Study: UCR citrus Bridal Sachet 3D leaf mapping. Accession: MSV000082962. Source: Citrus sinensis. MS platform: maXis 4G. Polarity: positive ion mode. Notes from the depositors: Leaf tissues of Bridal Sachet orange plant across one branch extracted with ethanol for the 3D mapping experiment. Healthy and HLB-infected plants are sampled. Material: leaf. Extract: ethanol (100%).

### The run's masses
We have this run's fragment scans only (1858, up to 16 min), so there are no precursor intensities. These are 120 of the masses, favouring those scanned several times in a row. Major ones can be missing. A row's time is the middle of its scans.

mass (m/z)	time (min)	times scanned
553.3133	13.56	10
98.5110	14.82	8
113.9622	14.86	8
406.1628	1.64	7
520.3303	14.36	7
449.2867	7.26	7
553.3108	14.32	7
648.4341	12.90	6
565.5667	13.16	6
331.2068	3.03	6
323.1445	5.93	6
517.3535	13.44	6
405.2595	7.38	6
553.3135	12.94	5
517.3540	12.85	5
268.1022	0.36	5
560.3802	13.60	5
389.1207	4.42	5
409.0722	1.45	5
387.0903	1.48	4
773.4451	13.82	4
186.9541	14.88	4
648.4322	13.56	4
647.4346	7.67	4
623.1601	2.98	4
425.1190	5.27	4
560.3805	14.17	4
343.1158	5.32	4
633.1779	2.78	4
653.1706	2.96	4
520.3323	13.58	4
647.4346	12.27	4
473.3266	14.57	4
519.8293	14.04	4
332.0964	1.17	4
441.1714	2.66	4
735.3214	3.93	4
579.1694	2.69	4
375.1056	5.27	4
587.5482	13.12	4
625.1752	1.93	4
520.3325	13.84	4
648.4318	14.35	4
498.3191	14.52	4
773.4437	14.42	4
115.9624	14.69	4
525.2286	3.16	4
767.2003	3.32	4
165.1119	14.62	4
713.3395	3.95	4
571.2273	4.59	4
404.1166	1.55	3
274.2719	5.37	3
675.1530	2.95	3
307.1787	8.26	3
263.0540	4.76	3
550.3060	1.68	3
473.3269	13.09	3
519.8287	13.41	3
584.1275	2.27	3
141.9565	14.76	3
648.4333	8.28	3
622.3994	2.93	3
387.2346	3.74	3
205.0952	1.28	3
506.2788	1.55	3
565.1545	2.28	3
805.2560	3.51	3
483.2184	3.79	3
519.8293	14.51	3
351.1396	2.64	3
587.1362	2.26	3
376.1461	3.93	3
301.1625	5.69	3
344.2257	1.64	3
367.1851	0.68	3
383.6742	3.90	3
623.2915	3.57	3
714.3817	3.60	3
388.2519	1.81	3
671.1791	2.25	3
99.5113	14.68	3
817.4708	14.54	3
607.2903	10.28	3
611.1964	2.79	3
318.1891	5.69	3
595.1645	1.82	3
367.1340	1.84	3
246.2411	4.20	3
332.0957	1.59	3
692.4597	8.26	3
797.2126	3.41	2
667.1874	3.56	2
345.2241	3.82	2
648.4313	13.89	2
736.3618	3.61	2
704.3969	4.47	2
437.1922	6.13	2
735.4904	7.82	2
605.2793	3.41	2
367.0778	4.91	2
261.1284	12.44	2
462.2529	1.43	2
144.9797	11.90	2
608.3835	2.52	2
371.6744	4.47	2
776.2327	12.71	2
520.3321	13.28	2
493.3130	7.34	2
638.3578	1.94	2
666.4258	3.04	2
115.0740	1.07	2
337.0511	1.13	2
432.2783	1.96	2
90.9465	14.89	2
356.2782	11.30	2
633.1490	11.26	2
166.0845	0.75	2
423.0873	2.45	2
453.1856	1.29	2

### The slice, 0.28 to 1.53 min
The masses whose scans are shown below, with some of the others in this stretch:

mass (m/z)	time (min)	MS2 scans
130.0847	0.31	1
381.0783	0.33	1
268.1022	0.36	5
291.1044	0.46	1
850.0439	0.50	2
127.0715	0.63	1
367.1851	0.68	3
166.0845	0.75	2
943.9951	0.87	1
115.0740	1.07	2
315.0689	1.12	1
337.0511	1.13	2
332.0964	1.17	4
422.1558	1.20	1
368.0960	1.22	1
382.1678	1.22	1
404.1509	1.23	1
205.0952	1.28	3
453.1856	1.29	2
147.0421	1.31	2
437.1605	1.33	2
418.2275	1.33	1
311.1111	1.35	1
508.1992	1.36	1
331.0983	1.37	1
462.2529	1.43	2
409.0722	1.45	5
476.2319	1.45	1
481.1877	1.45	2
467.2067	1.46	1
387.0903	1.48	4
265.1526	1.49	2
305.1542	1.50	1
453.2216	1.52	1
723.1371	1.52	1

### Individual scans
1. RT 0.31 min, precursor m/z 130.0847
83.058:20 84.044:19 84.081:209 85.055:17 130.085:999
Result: Likely formula C6H11NO2 ([M+H]+, ion C6H12NO2+). This scan alone may not settle the call.
Structure candidates for C6H11NO2 [M+H]+, most likely first: cycloleucine, NC1(C(=O)O)CCCC1 (13%); Pipecolic acid, O=C(O)C1CCCCN1 (6%); 2-iminohexanoic acid, CCCCC(=N)C(=O)O (3%); none of these (78%)
Peak assignments: 84.044 C4H6NO+ (loss of C2H6O); 84.081 C5H10N+ (loss of CH2O2); 130.085 C6H12NO2+ (precursor)

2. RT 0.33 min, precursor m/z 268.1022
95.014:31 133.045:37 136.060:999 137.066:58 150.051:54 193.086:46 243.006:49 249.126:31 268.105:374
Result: Likely Adenosine, Nc1ncnc2c1ncn2C1OC(CO)C(O)C1O (C10H13N5O4, [M+H]+).
Structure candidates for C10H13N5O4 [M+H]+, most likely first: Adenosine, Nc1ncnc2c1ncn2C1OC(CO)C(O)C1O (77%); none of these (23%)
Peak assignments: 136.060 C4H10NO4+ (loss of C6H4N4); 150.051 C3H8N3O4+ (loss of C7H6N2); 268.105 C10H14N5O4+ (precursor)

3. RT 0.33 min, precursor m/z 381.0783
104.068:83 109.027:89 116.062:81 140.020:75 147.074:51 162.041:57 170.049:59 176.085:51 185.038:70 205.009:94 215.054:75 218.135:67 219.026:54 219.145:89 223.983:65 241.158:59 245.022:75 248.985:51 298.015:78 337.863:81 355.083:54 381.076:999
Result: Best ion formula, uncertain: C12H22KO11+. This ion alone may not settle the call.

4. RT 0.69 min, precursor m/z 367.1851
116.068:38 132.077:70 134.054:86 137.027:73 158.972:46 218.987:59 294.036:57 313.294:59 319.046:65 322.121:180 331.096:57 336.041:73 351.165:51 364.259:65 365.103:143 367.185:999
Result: Ion formula C18H27N2O6+; adduct and structure open. This scan alone may not settle the call.

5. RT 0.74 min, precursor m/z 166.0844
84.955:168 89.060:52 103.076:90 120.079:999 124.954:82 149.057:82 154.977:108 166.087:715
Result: Ion formula C9H12NO2+; adduct and structure open. This scan alone may not settle the call.

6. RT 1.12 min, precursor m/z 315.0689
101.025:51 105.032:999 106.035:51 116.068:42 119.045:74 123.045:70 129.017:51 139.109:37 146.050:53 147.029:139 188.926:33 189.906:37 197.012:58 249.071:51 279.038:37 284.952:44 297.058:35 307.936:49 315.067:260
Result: Best ion formula, uncertain: C13H15O9+. This ion alone may not settle the call.
Peak assignments: 105.032 C7H5O+; 123.045 C7H7O2+ (loss of C6H8O7); 129.017 C5H5O4+ (loss of C8H10O5); 147.029 C5H7O5+ (loss of C8H8O4); 315.067 C13H15O9+ (precursor)

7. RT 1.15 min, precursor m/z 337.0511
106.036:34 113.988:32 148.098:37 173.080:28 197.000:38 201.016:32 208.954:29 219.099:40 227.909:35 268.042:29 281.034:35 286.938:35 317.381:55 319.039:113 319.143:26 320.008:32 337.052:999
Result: Ion formula C13H14NaO9+; adduct and structure open. This ion alone may not settle the call.

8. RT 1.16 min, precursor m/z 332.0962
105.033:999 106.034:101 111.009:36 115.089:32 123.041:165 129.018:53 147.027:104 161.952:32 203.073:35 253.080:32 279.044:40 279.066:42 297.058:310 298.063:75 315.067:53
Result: Tentatively 2-benzoyloxy-3,4,5-trihydroxyhexanedioic acid, O=C(OC(C(=O)O)C(O)C(O)C(O)C(=O)O)c1ccccc1 (C13H14O9, [M+NH4]+). This scan alone may not settle the call.
Structure candidates for C13H14O9 [M+NH4]+, most likely first: 2-benzoyloxy-3,4,5-trihydroxyhexanedioic acid, O=C(OC(C(=O)O)C(O)C(O)C(O)C(=O)O)c1ccccc1 (52%); none of these (48%)
Peak assignments: 105.033 C7H5O+; 129.018 C5H5O4+; 147.027 C5H7O5+ (loss of C8H11NO4); 297.058 C13H13O8+ (loss of H2O + NH3)

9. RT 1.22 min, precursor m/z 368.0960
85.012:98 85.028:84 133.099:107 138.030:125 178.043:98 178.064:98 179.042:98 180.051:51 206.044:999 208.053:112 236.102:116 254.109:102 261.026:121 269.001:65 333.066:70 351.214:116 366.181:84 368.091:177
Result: Likely formula C16H17NO9 ([M+H]+, ion C16H18NO9+). This scan alone may not settle the call.
Structure candidates for C16H17NO9 [M+H]+, most likely first: Xanthurenate-8-O-glucoside, O=C(O)c1cc(O)c2cccc(OC3OC(CO)C(O)C(O)C3O)c2n1 (15%); none of these (85%)
Peak assignments: 85.028 C4H5O2+; 178.064 C13H8N+; 180.051 C5H10NO6+ (loss of C11H8O3); 206.044 C10H8NO4+ (loss of C6H10O5)

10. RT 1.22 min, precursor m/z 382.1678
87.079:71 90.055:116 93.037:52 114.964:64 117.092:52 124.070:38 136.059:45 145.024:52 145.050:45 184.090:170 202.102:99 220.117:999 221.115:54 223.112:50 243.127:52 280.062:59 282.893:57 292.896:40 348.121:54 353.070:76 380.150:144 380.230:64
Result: Tentatively CC(C)(COC1OC(CO)C(O)C(O)C1O)C(O)C(=O)NCCC(=O)O or a related isomer (C15H27NO10, [M+H]+). Class: Fatty Acyls. This scan alone may not settle the call.
Structure candidates for C15H27NO10 [M+H]+, most likely first: CC(C)(COC1OC(CO)C(O)C(O)C1O)C(O)C(=O)NCCC(=O)O (21%); none of these (79%)
Peak assignments: 87.079 C5H11O+; 90.055 C3H8NO2+; 136.059 C4H10NO4+; 145.050 C6H9O4+; 220.117 C9H18NO5+ (loss of C6H10O5); 221.115 C13H17O3+

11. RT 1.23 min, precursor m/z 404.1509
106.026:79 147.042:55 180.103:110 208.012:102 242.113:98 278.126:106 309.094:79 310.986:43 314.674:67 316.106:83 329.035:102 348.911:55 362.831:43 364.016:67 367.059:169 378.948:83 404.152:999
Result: Comes out with scan 10, and together they fit one molecule, C15H27NO10, as [M+H]+ there and [M+Na]+ here. From this scan alone: Best ion formula, uncertain: C16H23N5NaO6+. This ion alone may not settle the call.

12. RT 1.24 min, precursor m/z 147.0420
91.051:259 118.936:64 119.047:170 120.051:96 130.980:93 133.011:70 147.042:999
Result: Best ion formula, uncertain: C7H8NaO2+.
Peak assignments: 119.047 C6H8NaO+ (loss of CO); 147.042 C7H8NaO2+ (precursor)

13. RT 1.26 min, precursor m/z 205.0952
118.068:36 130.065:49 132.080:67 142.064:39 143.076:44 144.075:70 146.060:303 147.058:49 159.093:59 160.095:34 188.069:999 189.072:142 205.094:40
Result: Likely Tryptophan, NC(Cc1c[nH]c2ccccc12)C(=O)O (C11H12N2O2, [M+H]+). Class: Indoles and derivatives.
Structure candidates for C11H12N2O2 [M+H]+, most likely first: Tryptophan, NC(Cc1c[nH]c2ccccc12)C(=O)O (83%); none of these (17%)
Peak assignments: 130.065 C9H8N+ indolylmethyl (quinolinium); 132.080 C9H10N+ (*Cc1c[nH]c2ccccc12); 146.060 C9H8NO+ (loss of C2H5NO); 188.069 C11H10NO2+ (loss of NH3)

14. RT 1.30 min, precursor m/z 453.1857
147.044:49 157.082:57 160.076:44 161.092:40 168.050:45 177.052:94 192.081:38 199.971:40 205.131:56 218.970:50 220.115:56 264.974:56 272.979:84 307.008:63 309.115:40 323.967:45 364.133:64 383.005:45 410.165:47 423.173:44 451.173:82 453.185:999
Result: Ion formula C21H29N2O9+; adduct and structure open. This scan alone may not settle the call.

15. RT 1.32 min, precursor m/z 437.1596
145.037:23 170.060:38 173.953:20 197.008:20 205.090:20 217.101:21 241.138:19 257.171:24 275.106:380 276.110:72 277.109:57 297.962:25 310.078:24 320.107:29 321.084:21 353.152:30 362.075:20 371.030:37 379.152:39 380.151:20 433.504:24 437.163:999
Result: Best ion formula, uncertain: C16H30NaO12+. This ion alone may not settle the call.

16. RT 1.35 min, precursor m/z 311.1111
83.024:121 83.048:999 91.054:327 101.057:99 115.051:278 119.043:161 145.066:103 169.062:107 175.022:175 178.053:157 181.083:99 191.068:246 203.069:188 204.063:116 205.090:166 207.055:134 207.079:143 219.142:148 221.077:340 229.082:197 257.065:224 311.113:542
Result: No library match. No formula scored well. Small ions: 83.024 C3H3N2O+.

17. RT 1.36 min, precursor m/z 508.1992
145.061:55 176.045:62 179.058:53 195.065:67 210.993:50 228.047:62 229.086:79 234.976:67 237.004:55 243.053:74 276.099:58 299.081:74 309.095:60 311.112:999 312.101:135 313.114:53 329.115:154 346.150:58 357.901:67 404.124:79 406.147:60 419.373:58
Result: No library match. Formula candidates: C25H34NO8S+, score 0.13.

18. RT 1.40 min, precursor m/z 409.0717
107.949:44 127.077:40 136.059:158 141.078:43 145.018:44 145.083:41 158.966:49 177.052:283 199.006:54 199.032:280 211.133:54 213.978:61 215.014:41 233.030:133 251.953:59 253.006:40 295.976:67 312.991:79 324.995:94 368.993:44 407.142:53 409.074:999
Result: Ion formula C16H18NaO11+; adduct and structure open. This scan alone may not settle the call.

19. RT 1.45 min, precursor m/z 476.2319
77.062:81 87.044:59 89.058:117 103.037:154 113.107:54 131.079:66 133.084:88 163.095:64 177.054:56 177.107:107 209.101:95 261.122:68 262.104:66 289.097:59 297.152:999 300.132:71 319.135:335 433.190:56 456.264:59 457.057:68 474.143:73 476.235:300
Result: Best ion formula, uncertain: C18H38NO13+. This scan alone may not settle the call.
Peak assignments: 87.044 C4H7O2+; 103.037 C4H7O3+; 133.084 C6H13O3+; 163.095 C7H15O4+; 177.054 C10H9O3+; 209.101 C8H17O6+; 297.152 C12H25O8+ (loss of C6H13NO5); 433.190 C16H33O13+ (loss of C2H5N)

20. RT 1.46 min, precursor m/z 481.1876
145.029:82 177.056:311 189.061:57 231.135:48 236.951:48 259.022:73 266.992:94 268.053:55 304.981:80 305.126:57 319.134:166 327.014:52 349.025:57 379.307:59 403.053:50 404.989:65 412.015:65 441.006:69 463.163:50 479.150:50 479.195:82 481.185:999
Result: Best ion formula, uncertain: C18H34NaO13+. This ion alone may not settle the call.

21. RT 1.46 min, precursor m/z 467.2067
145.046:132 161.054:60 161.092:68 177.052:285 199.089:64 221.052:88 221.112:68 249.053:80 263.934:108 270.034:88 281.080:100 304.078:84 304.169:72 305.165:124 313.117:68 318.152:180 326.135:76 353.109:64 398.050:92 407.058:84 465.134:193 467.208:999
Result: Ion formula C18H36NaO12+; adduct and structure open. This ion alone may not settle the call.

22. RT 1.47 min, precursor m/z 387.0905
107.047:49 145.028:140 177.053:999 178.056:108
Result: Likely formula C16H18O11 ([M+H]+, ion C16H19O11+). This scan alone may not settle the call.
Structure candidates for C16H18O11 [M+H]+, most likely first: O-Feruloylgalactaric acid, COc1cc(C=CC(=O)OC(C(=O)O)C(O)C(O)C(O)C(=O)O)ccc1O (26%); none of these (74%)
Peak assignments: 107.047 C7H7O+; 145.028 C9H5O2+; 177.053 C10H9O3+

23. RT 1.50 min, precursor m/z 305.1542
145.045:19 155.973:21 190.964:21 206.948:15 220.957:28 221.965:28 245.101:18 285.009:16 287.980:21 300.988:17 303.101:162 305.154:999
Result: Best ion formula, uncertain: C12H26NaO7+. This ion alone may not settle the call.

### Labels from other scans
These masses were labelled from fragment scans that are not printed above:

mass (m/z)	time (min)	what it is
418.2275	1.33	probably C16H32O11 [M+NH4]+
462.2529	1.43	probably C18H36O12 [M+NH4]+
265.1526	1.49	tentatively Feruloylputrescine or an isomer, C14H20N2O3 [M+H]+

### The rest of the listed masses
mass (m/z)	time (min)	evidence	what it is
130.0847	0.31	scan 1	probably C6H11NO2 [M+H]+
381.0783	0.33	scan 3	tentatively C12H22KO11+
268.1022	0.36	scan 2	likely Adenosine, C10H13N5O4 [M+H]+
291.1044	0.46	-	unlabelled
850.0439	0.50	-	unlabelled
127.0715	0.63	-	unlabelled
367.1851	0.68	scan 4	probably C18H27N2O6+
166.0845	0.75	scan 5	probably C9H12NO2+
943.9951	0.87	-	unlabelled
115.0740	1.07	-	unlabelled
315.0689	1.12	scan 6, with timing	probably [M+H]+ of the molecule that gives 332.0964 (C13H14O9)
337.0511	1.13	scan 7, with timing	probably [M+Na]+ of the molecule that gives 332.0964 (C13H14O9)
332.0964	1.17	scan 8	tentatively 2-benzoyloxy-3,4,5-trihydroxyhexanedioic acid, C13H14O9 [M+NH4]+
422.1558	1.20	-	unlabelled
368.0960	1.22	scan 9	probably C16H17NO9 [M+H]+
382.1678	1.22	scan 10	tentatively CC(C)(COC1OC(CO)C(O)C(O)C1O)C(O)C(=O)NCCC(=O)O or an isomer, C15H27NO10 [M+H]+
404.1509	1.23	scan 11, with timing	tentatively C16H23N5NaO6+, though it may just be [M+Na]+ of the molecule that gives 382.1678 (C15H27NO10)
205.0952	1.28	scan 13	likely Tryptophan, C11H12N2O2 [M+H]+
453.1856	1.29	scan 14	probably C21H29N2O9+
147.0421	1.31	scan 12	tentatively C7H8NaO2+
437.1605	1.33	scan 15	tentatively C16H30NaO12+
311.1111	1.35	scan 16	unlabelled
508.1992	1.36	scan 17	unlabelled
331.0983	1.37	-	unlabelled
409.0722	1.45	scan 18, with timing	probably [M+Na]+ of the molecule that gives 387.0903 (C16H18O11)
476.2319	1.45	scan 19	tentatively C18H38NO13+
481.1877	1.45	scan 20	tentatively C18H34NaO13+
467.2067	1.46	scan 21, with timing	probably [M+Na]+ of the molecule that gives 462.2529 (C18H36O12)
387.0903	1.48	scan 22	probably C16H18O11 [M+H]+
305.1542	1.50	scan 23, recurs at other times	tentatively C12H26NaO7+ (perhaps background, or a peak's tail)
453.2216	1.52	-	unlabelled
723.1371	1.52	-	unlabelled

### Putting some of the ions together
- At 1.17 min, 3 masses probably come from one molecule, tentatively 2-benzoyloxy-3,4,5-trihydroxyhexanedioic acid (C13H14O9): 332.0964 [M+NH4]+, 315.0689 [M+H]+ and 337.0511 [M+Na]+.
- At 1.43 min, 2 masses probably come from one molecule, C18H36O12: 462.2529 [M+NH4]+ and 467.2067 [M+Na]+.
- At 1.48 min, 2 masses probably come from one molecule, C16H18O11: 387.0903 [M+H]+ and 409.0722 [M+Na]+.